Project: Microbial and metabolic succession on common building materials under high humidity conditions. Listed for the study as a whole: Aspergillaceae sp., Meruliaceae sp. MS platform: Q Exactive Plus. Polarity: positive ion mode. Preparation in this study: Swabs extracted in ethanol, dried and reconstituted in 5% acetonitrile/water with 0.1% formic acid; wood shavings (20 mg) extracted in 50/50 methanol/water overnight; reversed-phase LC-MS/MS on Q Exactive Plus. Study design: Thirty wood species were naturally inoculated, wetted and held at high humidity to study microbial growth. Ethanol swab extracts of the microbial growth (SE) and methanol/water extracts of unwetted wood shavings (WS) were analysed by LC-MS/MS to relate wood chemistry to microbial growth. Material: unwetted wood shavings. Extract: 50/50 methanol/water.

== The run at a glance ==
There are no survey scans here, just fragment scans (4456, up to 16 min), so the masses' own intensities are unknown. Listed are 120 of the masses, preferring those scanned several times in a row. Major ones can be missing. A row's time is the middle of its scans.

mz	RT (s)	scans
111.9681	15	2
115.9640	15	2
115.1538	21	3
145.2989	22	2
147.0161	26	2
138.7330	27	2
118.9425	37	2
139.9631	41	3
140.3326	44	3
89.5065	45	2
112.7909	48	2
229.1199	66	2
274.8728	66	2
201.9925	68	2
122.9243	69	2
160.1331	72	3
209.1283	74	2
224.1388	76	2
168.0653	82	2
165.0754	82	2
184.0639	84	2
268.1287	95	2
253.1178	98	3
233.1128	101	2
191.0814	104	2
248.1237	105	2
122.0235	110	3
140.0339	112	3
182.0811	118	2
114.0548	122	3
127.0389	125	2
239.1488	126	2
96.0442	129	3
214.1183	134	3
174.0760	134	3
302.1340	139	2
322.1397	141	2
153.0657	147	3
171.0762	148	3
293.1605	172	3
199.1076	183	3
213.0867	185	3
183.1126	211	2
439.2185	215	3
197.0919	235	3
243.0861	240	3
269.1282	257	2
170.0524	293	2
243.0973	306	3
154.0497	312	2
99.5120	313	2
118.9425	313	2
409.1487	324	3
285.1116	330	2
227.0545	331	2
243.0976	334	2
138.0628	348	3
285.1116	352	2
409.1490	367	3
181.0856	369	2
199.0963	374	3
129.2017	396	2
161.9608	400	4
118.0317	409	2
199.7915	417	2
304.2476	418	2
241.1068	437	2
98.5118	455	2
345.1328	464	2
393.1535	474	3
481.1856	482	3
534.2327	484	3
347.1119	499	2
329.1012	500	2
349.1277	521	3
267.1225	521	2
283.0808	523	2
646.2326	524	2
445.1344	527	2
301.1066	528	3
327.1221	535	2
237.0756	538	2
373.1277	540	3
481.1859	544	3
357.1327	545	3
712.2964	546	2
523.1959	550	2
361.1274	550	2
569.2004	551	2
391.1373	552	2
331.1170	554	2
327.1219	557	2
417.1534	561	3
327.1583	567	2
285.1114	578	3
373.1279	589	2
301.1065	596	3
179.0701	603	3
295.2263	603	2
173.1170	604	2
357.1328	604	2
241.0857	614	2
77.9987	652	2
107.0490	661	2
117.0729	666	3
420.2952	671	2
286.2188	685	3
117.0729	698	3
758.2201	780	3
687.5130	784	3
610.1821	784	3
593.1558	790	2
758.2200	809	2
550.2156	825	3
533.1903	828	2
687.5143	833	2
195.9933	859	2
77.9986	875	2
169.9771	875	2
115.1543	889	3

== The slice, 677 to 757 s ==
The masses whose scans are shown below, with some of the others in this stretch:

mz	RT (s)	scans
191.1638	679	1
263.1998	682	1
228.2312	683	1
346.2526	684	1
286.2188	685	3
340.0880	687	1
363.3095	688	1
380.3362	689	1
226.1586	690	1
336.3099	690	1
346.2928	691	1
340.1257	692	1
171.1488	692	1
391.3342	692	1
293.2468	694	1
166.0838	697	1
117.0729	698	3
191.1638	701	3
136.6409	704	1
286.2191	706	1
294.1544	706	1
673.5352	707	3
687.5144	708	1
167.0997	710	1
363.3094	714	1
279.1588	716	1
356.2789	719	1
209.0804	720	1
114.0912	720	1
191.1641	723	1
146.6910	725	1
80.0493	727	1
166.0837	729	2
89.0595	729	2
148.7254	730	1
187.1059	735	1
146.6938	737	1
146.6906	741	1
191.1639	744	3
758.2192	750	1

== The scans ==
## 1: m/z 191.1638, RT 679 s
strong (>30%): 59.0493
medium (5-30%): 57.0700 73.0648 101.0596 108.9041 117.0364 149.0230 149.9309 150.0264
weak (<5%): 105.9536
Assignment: Ion C10H23O3+, likely [M+H]+ of C10H22O3; structure open.
Peaks:
101.0596 C5H9O2+
73.0648 C4H9O+
59.0493 C3H7O+
57.0700 C4H9+
Possible structures for C10H22O3 [M+H]+ (probability):
1-(1-butoxypropan-2-yloxy)propan-2-ol, CCCCOCC(C)OCC(C)O: 0.17
3-(3-butoxypropoxy)propan-1-ol, CCCCOCCCOCCCO (in silico): 0.03
none of these: 0.80

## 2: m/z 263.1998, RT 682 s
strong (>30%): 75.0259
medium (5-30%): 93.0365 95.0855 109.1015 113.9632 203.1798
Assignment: Best ion formula, uncertain: C17H27O2+. The call may need more than this one scan. Much of the strong signal is not assigned to this ion.

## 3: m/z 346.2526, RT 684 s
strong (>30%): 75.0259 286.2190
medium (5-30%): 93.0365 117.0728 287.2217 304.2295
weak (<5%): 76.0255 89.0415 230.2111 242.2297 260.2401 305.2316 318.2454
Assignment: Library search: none. Formula candidates: C17H36N3O2S+, score 0.38.

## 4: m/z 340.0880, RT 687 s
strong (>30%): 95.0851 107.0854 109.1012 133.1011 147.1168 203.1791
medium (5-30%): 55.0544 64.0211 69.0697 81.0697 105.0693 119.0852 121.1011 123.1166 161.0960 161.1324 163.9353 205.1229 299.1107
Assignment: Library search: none. No confident formula. Fragments with one fitting formula: 133.1011 C10H13+, 123.1166 C9H15+, 121.1011 C9H13+, 119.0852 C9H11+, 109.1012 C8H13+, 107.0854 C8H11+, 105.0693 C8H9+, 95.0851 C7H11+, 81.0697 C6H9+, 69.0697 C5H9+, 55.0544 C4H7+.

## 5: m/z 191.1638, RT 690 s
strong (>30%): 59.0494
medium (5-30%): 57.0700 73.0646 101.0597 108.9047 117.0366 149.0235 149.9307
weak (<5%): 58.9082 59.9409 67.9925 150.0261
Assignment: Ion C10H23O3+, likely [M+H]+ of C10H22O3; structure open.
Peaks:
101.0597 C5H9O2+
73.0646 C4H9O+
59.0494 C3H7O+
57.0700 C4H9+
Possible structures for C10H22O3 [M+H]+ (probability):
1-(1-butoxypropan-2-yloxy)propan-2-ol, CCCCOCC(C)OCC(C)O: 0.17
3-(3-butoxypropoxy)propan-1-ol, CCCCOCCCOCCCO (in silico): 0.03
none of these: 0.80

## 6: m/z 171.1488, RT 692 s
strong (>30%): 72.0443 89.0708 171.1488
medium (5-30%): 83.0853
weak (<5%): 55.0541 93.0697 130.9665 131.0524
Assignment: Ion C9H19N2O+, likely [M+H]+ of C9H18N2O; structure open.
Peaks:
171.1488 precursor
89.0708 C3H9N2O+
83.0853 C6H11+
72.0443 C3H6NO+
Possible structures for C9H18N2O [M+H]+ (probability):
3-Cyclohexyl-1,1-dimethylurea, CN(C)C(=O)NC1CCCCC1: 0.19
none of these: 0.81

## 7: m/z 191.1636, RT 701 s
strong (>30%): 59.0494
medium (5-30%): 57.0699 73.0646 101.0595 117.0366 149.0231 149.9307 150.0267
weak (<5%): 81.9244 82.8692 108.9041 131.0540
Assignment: Ion C10H23O3+, likely [M+H]+ of C10H22O3; structure open.
Peaks:
101.0595 C5H9O2+
73.0646 C4H9O+
59.0494 C3H7O+
57.0699 C4H9+
Possible structures for C10H22O3 [M+H]+ (probability):
1-(1-butoxypropan-2-yloxy)propan-2-ol, CCCCOCC(C)OCC(C)O: 0.17
3-(3-butoxypropoxy)propan-1-ol, CCCCOCCCOCCCO (in silico): 0.03
none of these: 0.80

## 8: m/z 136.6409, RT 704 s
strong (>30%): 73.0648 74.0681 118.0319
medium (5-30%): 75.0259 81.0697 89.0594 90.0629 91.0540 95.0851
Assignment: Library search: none. No confident formula.

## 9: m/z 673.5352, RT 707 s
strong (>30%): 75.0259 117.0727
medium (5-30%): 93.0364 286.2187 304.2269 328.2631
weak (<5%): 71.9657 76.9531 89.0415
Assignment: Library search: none. Formula candidates: C41H73N2O3S+, score 0.09.

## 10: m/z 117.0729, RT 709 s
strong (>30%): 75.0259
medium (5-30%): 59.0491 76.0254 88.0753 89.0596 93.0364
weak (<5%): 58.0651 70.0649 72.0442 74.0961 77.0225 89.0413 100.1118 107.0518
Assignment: The ion is C6H13S+. Another ion of the same compound would help confirm this.
Peaks:
75.0259 C3H7S+

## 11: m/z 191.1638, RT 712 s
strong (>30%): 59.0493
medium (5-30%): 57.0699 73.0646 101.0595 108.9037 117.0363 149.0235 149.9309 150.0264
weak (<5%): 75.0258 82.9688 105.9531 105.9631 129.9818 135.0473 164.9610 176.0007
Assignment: Ion C10H23O3+, likely [M+H]+ of C10H22O3; structure open.
Peaks:
101.0595 C5H9O2+
73.0646 C4H9O+
59.0493 C3H7O+
57.0699 C4H9+
Possible structures for C10H22O3 [M+H]+ (probability):
1-(1-butoxypropan-2-yloxy)propan-2-ol, CCCCOCC(C)OCC(C)O: 0.17
3-(3-butoxypropoxy)propan-1-ol, CCCCOCCCOCCCO (in silico): 0.03
none of these: 0.80

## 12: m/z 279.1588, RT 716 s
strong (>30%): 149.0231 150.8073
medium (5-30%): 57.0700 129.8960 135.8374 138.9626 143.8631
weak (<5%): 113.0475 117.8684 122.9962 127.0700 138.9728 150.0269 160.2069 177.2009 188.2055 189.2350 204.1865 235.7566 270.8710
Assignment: Ion C16H23O4+, likely [M+H]+ of C16H22O4; structure open.
Peaks:
149.0231 C8H5O3+
57.0700 C4H9+
Possible structures for C16H22O4 [M+H]+ (probability):
Dibutyl phthalate, CCCCOC(=O)c1ccccc1C(=O)OCCCC: 0.44
Diisobutyl phthalate, CC(C)COC(=O)c1ccccc1C(=O)OCC(C)C: 0.06
MEHP, CCCCC(CC)COC(=O)c1ccccc1C(=O)O: 0.03
none of these: 0.47

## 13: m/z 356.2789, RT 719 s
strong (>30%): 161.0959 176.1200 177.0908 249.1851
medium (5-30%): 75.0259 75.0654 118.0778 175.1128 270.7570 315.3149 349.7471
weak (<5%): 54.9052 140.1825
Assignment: [M+NH4]+ of C20H34O4; best candidate, uncertain: 1,4-bis(2-tert-butylperoxypropan-2-yl)benzene, CC(C)(C)OOC(C)(C)c1ccc(C(C)(C)OOC(C)(C)C)cc1.
Peaks:
177.0908 C11H13O2+
176.1200 C12H16O+•
161.0959 C11H13O+
118.0778 C9H10+•
Possible structures for C20H34O4 [M+NH4]+ (probability):
1,4-bis(2-tert-butylperoxypropan-2-yl)benzene, CC(C)(C)OOC(C)(C)c1ccc(C(C)(C)OOC(C)(C)C)cc1: 0.56
none of these: 0.44

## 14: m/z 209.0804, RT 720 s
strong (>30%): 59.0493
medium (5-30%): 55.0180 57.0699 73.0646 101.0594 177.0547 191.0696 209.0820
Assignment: The ion is C11H13O4+.
Peaks:
209.0820 precursor
191.0696 C11H11O3+
177.0547 C10H9O3+
101.0594 C5H9O2+
73.0646 C4H9O+
59.0493 C3H7O+
57.0699 C4H9+
55.0180 C3H3O+

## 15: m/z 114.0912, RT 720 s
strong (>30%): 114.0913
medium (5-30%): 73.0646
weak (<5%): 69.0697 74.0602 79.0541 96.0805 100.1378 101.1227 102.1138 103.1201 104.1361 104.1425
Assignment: The ion is C6H12NO+.
Peaks:
114.0913 precursor
96.0805 C6H10N+
79.0541 C6H7+
74.0602 C3H8NO+
73.0646 C4H9O+
69.0697 C5H9+

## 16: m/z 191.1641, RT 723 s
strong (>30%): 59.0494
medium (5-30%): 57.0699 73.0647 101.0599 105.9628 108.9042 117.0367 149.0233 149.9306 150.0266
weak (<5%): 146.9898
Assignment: Ion C10H23O3+, likely [M+H]+ of C10H22O3; structure open.
Peaks:
101.0599 C5H9O2+
73.0647 C4H9O+
59.0494 C3H7O+
57.0699 C4H9+
Possible structures for C10H22O3 [M+H]+ (probability):
1-(1-butoxypropan-2-yloxy)propan-2-ol, CCCCOCC(C)OCC(C)O: 0.17
3-(3-butoxypropoxy)propan-1-ol, CCCCOCCCOCCCO (in silico): 0.03
none of these: 0.80

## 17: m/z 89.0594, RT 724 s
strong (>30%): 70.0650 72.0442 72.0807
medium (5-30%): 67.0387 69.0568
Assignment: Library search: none. No confident formula.

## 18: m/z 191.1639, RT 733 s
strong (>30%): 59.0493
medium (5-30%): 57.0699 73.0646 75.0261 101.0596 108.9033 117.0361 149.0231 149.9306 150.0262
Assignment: Ion C10H23O3+, likely [M+H]+ of C10H22O3; structure open.
Peaks:
101.0596 C5H9O2+
73.0646 C4H9O+
59.0493 C3H7O+
57.0699 C4H9+
Possible structures for C10H22O3 [M+H]+ (probability):
1-(1-butoxypropan-2-yloxy)propan-2-ol, CCCCOCC(C)OCC(C)O: 0.17
3-(3-butoxypropoxy)propan-1-ol, CCCCOCCCOCCCO (in silico): 0.03
none of these: 0.80

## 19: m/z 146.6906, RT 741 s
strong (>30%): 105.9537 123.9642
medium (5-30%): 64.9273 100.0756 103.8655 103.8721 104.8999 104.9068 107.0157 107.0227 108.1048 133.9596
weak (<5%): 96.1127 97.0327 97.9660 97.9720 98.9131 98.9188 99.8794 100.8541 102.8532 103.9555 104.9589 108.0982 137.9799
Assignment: Reads as inorganic or metal-containing ion.

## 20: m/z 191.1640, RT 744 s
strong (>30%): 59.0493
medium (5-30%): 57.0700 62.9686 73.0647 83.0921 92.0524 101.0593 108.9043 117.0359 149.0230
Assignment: Ion C10H23O3+, likely [M+H]+ of C10H22O3; structure open.
Peaks:
101.0593 C5H9O2+
73.0647 C4H9O+
59.0493 C3H7O+
57.0700 C4H9+
Possible structures for C10H22O3 [M+H]+ (probability):
1-(1-butoxypropan-2-yloxy)propan-2-ol, CCCCOCC(C)OCC(C)O: 0.17
3-(3-butoxypropoxy)propan-1-ol, CCCCOCCCOCCCO (in silico): 0.03
none of these: 0.80

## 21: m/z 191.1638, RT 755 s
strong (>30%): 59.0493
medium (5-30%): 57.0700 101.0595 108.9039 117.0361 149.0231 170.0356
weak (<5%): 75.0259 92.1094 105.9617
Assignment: Ion C10H23O3+, likely [M+H]+ of C10H22O3; structure open.
Peaks:
101.0595 C5H9O2+
59.0493 C3H7O+
57.0700 C4H9+
Possible structures for C10H22O3 [M+H]+ (probability):
1-(1-butoxypropan-2-yloxy)propan-2-ol, CCCCOCC(C)OCC(C)O: 0.17
3-(3-butoxypropoxy)propan-1-ol, CCCCOCCCOCCCO (in silico): 0.03
none of these: 0.80

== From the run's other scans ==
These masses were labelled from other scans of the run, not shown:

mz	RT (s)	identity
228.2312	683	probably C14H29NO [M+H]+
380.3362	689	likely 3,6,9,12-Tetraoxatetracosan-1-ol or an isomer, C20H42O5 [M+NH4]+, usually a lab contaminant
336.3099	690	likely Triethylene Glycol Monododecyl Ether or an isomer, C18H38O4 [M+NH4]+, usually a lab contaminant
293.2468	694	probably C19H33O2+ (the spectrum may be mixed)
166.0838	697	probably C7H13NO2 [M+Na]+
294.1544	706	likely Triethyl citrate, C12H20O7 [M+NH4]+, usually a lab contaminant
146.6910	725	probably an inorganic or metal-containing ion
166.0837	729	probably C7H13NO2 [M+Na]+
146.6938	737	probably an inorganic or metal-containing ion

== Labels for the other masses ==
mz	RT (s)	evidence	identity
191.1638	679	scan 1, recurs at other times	probably C10H22O3 [M+H]+ (perhaps background, or a peak's tail)
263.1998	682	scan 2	tentatively C17H27O2+ (the spectrum may be mixed)
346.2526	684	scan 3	not assigned
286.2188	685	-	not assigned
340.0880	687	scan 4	not assigned
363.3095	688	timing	probably [M+H]+ of the molecule that gives 380.3362 (likely 3,6,9,12-Tetraoxatetracosan-1-ol or an isomer), usually a lab contaminant
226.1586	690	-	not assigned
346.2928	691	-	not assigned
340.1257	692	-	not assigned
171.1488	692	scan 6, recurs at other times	probably C9H18N2O [M+H]+ (perhaps background, or a peak's tail)
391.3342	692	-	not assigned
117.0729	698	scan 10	probably C6H13S+
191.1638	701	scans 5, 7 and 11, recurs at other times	probably C10H22O3 [M+H]+ (perhaps background, or a peak's tail)
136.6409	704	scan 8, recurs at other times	not assigned (perhaps background, or a peak's tail)
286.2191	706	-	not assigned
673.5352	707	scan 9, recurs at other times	not assigned (perhaps background, or a peak's tail)
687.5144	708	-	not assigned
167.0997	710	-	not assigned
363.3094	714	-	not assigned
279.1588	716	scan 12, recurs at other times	probably C16H22O4 [M+H]+ (perhaps background, or a peak's tail)
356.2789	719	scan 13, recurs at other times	tentatively 1,4-bis(2-tert-butylperoxypropan-2-yl)benzene, C20H34O4 [M+NH4]+, usually a lab contaminant (perhaps background, or a peak's tail)
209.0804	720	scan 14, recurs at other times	C11H13O4+ (perhaps background, or a peak's tail)
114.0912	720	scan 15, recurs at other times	C6H12NO+ (perhaps background, or a peak's tail)
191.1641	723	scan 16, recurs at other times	probably C10H22O3 [M+H]+ (perhaps background, or a peak's tail)
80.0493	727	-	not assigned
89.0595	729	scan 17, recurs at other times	not assigned (perhaps background, or a peak's tail)
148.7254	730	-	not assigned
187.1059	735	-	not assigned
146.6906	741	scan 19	probably an inorganic or metal-containing ion
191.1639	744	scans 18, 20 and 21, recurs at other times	probably C10H22O3 [M+H]+ (perhaps background, or a peak's tail)
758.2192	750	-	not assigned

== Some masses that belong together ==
- At 689 s, 2 masses probably come from one molecule, likely 3,6,9,12-Tetraoxatetracosan-1-ol or an isomer (C20H42O5), usually a lab contaminant: 380.3362 [M+NH4]+ and 363.3095 [M+H]+.